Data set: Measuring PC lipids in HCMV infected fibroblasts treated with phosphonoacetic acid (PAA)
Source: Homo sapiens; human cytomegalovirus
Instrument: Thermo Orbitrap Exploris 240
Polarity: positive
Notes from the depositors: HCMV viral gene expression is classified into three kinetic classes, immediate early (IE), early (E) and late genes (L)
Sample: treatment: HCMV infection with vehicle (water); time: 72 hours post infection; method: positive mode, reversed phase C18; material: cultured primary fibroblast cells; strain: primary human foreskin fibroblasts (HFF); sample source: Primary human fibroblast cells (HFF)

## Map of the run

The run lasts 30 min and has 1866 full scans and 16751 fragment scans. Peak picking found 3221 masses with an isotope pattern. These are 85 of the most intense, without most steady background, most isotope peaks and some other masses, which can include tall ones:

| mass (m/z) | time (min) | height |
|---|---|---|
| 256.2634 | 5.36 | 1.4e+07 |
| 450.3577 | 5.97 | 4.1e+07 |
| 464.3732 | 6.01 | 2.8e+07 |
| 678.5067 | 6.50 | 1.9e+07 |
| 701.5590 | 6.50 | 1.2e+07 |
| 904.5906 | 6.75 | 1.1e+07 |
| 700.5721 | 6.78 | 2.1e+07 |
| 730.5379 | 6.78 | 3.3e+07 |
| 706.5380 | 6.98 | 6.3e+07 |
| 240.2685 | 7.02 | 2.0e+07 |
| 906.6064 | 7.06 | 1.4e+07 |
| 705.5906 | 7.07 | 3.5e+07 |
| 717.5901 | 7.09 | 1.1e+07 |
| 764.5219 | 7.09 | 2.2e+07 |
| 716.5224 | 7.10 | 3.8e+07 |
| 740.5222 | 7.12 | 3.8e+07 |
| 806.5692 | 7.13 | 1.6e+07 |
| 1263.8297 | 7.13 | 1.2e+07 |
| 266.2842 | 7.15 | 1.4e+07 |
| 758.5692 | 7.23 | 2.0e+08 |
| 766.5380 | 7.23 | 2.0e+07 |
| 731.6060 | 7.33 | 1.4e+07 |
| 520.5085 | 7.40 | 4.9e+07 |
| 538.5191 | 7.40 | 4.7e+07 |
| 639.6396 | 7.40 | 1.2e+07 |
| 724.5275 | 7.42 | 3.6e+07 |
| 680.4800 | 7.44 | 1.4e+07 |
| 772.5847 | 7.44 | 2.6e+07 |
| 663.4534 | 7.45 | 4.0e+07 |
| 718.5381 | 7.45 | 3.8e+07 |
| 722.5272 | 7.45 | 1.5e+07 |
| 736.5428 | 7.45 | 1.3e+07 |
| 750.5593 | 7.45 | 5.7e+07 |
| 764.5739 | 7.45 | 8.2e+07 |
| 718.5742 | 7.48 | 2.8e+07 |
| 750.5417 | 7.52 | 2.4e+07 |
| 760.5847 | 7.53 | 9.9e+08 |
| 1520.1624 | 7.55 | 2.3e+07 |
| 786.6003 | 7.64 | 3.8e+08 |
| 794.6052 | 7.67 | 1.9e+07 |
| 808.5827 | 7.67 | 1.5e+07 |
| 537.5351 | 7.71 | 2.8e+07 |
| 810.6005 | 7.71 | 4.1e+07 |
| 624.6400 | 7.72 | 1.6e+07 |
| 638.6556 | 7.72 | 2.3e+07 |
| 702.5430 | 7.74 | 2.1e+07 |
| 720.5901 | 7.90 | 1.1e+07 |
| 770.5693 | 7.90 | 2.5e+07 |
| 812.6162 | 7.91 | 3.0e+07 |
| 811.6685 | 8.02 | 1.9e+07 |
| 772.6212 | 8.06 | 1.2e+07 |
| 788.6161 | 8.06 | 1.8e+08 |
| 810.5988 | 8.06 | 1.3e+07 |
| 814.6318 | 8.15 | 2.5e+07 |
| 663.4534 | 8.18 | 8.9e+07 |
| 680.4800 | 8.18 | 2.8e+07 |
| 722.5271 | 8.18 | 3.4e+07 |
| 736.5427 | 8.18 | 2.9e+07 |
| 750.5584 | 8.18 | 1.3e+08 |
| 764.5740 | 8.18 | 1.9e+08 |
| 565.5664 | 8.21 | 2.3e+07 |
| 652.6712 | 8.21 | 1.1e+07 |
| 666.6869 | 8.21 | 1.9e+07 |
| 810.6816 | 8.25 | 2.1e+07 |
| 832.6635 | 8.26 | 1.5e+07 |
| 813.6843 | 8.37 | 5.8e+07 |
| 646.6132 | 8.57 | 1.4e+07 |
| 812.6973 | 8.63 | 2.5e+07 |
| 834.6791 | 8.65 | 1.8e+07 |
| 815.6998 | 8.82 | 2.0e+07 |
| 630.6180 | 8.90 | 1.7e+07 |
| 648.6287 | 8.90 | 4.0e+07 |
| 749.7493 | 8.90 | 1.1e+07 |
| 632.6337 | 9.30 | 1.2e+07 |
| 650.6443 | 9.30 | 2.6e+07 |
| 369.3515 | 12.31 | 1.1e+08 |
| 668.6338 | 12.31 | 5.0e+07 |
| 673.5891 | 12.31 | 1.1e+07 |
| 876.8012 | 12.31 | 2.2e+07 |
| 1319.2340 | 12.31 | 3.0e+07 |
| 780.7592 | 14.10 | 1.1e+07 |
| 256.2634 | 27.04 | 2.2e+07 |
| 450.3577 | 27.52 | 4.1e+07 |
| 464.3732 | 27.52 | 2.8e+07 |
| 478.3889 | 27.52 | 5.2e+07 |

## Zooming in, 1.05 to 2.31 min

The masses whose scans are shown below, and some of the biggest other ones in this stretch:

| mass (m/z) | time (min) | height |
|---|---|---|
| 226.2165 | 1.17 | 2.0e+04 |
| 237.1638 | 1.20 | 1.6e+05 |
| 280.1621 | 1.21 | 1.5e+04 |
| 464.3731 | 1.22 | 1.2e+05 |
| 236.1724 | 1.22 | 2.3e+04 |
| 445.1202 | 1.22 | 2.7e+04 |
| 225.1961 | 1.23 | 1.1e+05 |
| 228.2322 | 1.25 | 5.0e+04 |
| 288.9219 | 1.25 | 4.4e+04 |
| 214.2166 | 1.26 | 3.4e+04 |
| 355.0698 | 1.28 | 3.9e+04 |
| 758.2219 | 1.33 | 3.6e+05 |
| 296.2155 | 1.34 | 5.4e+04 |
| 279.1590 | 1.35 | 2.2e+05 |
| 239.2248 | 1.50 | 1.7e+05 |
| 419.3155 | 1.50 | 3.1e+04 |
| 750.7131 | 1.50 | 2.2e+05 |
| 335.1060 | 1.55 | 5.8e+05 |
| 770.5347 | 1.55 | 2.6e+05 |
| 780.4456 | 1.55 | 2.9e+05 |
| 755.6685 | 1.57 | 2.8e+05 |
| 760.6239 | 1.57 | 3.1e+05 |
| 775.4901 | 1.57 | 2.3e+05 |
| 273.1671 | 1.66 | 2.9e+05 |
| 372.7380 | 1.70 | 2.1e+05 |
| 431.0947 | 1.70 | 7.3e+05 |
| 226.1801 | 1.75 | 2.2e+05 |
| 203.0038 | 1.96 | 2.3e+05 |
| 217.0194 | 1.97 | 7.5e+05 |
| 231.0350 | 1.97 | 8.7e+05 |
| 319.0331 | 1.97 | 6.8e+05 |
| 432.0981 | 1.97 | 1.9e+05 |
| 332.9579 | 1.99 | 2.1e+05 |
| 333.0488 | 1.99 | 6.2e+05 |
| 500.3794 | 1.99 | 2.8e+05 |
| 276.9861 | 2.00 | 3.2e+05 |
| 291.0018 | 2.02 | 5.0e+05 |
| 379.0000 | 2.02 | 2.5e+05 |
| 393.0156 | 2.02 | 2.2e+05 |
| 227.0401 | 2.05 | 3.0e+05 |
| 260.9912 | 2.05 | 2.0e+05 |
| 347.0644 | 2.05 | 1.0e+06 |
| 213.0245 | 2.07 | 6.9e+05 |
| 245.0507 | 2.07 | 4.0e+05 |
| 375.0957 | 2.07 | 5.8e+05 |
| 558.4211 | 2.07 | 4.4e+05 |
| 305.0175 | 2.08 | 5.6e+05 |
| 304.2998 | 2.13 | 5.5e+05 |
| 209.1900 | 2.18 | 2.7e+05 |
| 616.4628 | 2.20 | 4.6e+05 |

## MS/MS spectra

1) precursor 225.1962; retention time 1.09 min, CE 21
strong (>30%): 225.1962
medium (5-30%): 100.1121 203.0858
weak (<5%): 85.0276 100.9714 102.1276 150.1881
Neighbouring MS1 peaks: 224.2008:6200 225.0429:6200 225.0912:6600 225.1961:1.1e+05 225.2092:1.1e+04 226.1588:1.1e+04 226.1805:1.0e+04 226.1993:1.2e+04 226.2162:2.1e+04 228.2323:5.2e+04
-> Ion formula probably C13H25N2O+.

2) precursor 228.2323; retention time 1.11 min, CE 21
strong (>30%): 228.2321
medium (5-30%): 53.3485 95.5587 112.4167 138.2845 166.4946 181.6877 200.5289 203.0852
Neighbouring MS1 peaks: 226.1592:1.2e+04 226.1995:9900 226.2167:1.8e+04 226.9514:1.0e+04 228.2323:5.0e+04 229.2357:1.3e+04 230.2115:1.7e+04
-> Ion formula probably C14H30NO+. A better scan would help confirm this.

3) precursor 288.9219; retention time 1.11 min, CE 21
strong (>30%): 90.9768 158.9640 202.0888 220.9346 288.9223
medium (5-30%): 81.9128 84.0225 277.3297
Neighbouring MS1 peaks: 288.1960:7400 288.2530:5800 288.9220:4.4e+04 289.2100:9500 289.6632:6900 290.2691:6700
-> Reads as inorganic or metal-containing ion. A better scan would help confirm this. (p = 0.78)

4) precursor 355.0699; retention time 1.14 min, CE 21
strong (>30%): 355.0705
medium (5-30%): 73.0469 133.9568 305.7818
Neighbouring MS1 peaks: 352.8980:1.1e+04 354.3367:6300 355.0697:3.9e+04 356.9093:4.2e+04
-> Reads as siloxane background ion. A better scan would help confirm this. (p = 0.93)

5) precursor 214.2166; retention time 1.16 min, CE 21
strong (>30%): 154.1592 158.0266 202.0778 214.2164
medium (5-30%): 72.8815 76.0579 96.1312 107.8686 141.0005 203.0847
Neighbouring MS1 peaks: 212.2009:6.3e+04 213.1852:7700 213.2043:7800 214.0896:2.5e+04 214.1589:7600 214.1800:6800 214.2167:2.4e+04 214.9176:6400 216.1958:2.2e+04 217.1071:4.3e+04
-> Ion formula probably C13H28NO+. The spectrum may be mixed.

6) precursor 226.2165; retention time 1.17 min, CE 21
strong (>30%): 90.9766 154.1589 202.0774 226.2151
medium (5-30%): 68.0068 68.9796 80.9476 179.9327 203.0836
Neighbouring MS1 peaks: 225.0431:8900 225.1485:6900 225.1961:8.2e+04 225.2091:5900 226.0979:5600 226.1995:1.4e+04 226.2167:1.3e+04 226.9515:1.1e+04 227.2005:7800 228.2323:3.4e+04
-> Ion formula probably C14H28NO+. A better scan would help confirm this. The spectrum may be mixed.

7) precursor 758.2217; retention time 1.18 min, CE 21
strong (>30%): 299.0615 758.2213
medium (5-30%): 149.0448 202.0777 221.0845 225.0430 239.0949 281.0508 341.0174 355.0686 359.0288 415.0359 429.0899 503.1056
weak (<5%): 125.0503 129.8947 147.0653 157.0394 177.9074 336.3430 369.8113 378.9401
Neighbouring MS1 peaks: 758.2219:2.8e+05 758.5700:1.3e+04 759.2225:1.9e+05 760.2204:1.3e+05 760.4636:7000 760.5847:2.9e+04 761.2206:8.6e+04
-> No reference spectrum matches. Formula: undetermined.

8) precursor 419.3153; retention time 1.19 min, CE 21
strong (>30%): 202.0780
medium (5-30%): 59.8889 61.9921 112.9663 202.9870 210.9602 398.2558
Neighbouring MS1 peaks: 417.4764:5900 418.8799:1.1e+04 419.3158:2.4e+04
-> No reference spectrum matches. Candidate ion formulas, none certain: C26H43O4+ 0.14.

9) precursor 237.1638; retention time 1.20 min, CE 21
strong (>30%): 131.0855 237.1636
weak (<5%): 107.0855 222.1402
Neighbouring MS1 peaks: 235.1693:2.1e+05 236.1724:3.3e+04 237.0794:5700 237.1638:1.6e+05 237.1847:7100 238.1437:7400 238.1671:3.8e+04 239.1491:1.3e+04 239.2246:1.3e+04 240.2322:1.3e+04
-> The ion is C18H21+. (p = 0.99).
Possible structures (probability):
  1,1-bis(3,5-dimethylphenyl)ethanol, Cc1cc(C)cc(C(C)(O)c2cc(C)cc(C)c2)c1 as [M+H-H2O]+: 8%
  4-[1-(3,4-dimethylphenyl)ethenyl]-1,2-dimethylbenzene, C=C(c1ccc(C)c(C)c1)c1ccc(C)c(C)c1 as [M+H]+: 5%
  1-[1-(3,5-dimethylphenyl)ethenyl]-3,5-dimethylbenzene, C=C(c1cc(C)cc(C)c1)c1cc(C)cc(C)c1 as [M+H]+: 4%
  1,1-bis(2,5-dimethylphenyl)ethanol, Cc1ccc(C)c(C(C)(O)c2cc(C)ccc2C)c1 as [M+H-H2O]+: 3%
  none of these: 80%
Peak assignments:
  m/z 107.0855 C8H11+ (loss of C10H10)
  m/z 131.0855 C10H11+ (loss of C8H10)
  m/z 237.1636 precursor

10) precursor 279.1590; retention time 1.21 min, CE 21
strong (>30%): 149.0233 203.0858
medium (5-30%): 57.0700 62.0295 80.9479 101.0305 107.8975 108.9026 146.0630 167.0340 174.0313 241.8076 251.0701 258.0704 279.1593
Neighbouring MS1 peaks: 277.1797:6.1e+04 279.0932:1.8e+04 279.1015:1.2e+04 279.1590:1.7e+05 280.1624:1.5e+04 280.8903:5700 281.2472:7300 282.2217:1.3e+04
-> The ion is C16H23O4+. (p = 0.97). Likely class: Benzene and substituted derivatives. A better scan would help confirm this.
Possible structures for C16H22O4 [M+H]+ (probability):
  O=C1CCC2(CC1)OOC1(O2)C2CC3CC(C2)CC1C3: 12%
  Octyl hydrogen phthalate, CCCCCCCCOC(=O)c1ccccc1C(=O)O: 6%
  Diisobutyl phthalate, CC(C)COC(=O)c1ccccc1C(=O)OCC(C)C: 4%
  none of these: 78%
Peak assignments:
  m/z 57.0700 C4H9+
  m/z 149.0233 C8H5O3+ (loss of C8H18O)
  m/z 167.0340 C8H7O4+ (loss of C8H16)
  m/z 279.1593 precursor

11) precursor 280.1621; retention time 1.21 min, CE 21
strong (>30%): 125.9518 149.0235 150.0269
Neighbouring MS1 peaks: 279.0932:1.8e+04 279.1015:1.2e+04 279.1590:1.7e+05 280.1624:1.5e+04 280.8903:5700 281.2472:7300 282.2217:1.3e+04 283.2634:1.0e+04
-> The ion is C16H23O4+. What was isolated is the M+1 isotope of that ion.

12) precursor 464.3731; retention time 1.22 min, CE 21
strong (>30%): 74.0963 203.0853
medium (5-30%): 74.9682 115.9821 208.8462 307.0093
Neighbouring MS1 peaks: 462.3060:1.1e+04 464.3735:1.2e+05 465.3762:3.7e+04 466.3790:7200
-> Ion formula probably C28H50NO4+.

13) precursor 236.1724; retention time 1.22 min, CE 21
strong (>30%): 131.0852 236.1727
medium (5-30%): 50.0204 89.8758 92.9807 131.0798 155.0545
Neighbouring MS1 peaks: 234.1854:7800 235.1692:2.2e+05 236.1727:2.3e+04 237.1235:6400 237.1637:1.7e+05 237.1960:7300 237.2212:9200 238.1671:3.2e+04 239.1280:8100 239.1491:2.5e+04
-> The ion is C15H23O2+. What was isolated is the M+1 isotope of that ion. (p = 0.91)

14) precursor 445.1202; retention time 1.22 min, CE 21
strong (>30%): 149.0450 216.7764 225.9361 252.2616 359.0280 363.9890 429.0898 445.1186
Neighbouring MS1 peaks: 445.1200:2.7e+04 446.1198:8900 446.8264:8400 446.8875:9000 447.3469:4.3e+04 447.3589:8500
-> Reads as siloxane background ion. A better scan would help confirm this. (p = 0.93)

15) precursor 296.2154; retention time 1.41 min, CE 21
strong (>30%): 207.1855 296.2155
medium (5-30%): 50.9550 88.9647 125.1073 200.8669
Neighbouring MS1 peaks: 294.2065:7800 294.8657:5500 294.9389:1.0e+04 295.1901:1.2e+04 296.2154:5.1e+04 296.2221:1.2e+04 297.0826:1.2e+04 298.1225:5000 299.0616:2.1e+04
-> Ion formula probably C16H30N3S+. (p = 0.54).
Peak assignments:
  m/z 125.1073 C7H13N2+ (loss of C9H17NS)
  m/z 207.1855 C13H23N2+ (loss of C3H7NS)
  m/z 296.2155 precursor

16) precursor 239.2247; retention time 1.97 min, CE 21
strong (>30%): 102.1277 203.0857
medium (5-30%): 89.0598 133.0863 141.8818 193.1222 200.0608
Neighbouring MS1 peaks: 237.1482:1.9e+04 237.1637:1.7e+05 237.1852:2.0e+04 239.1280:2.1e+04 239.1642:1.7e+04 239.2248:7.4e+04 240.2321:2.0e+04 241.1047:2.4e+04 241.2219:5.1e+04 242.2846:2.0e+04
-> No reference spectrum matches. Formula: undetermined.

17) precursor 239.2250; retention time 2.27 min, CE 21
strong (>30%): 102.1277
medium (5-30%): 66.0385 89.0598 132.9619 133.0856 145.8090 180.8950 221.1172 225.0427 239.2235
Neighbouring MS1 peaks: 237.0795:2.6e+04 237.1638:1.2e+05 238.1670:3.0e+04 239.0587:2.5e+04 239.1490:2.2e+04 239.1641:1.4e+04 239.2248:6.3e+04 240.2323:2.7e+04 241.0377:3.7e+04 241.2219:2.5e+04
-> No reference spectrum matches. Formula: undetermined.

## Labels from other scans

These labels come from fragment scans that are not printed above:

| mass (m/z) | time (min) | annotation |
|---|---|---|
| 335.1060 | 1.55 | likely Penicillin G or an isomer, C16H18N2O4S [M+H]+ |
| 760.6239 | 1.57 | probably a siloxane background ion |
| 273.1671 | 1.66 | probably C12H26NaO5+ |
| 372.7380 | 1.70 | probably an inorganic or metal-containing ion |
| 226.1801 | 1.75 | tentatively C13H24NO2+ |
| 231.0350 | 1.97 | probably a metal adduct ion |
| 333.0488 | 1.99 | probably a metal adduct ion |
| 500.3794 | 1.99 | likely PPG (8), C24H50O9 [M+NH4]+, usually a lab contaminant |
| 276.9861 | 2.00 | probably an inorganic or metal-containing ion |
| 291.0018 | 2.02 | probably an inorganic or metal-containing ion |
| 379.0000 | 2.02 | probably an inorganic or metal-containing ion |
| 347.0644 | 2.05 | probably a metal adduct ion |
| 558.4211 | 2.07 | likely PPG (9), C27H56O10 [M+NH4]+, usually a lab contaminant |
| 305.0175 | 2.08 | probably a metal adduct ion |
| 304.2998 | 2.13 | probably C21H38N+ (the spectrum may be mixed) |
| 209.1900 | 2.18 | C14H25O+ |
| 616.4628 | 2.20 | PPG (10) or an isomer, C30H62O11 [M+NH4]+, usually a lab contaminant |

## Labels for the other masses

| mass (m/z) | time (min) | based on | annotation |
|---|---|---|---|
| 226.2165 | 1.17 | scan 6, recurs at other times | tentatively C14H28NO+ (the spectrum may be mixed) (perhaps background, or a peak's tail) |
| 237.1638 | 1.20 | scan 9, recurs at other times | C18H21+ (perhaps background, or a peak's tail) |
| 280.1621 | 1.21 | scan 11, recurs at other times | perhaps an isotope peak of C16H23O4+ (perhaps background, or a peak's tail) |
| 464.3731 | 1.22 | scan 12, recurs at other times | tentatively C28H50NO4+ (perhaps background, or a peak's tail) |
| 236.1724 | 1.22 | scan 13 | perhaps an isotope peak of C15H23O2+ |
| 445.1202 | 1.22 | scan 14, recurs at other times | probably a siloxane background ion (perhaps background, or a peak's tail) |
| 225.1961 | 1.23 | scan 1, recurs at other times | tentatively C13H25N2O+ (perhaps background, or a peak's tail) |
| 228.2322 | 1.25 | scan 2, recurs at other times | tentatively C14H30NO+ (perhaps background, or a peak's tail) |
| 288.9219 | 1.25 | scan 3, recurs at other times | probably an inorganic or metal-containing ion (perhaps background, or a peak's tail) |
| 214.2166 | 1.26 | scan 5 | tentatively C13H28NO+ (the spectrum may be mixed) |
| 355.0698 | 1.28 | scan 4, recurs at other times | probably a siloxane background ion (perhaps background, or a peak's tail) |
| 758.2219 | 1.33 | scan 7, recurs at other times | unassigned (perhaps background, or a peak's tail) |
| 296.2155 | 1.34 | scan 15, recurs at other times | tentatively C16H30N3S+ (perhaps background, or a peak's tail) |
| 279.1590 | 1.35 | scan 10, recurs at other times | probably C16H23O4+ (perhaps background, or a peak's tail) |
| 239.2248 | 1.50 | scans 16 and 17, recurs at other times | unassigned (perhaps background, or a peak's tail) |
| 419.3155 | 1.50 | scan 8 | unassigned |
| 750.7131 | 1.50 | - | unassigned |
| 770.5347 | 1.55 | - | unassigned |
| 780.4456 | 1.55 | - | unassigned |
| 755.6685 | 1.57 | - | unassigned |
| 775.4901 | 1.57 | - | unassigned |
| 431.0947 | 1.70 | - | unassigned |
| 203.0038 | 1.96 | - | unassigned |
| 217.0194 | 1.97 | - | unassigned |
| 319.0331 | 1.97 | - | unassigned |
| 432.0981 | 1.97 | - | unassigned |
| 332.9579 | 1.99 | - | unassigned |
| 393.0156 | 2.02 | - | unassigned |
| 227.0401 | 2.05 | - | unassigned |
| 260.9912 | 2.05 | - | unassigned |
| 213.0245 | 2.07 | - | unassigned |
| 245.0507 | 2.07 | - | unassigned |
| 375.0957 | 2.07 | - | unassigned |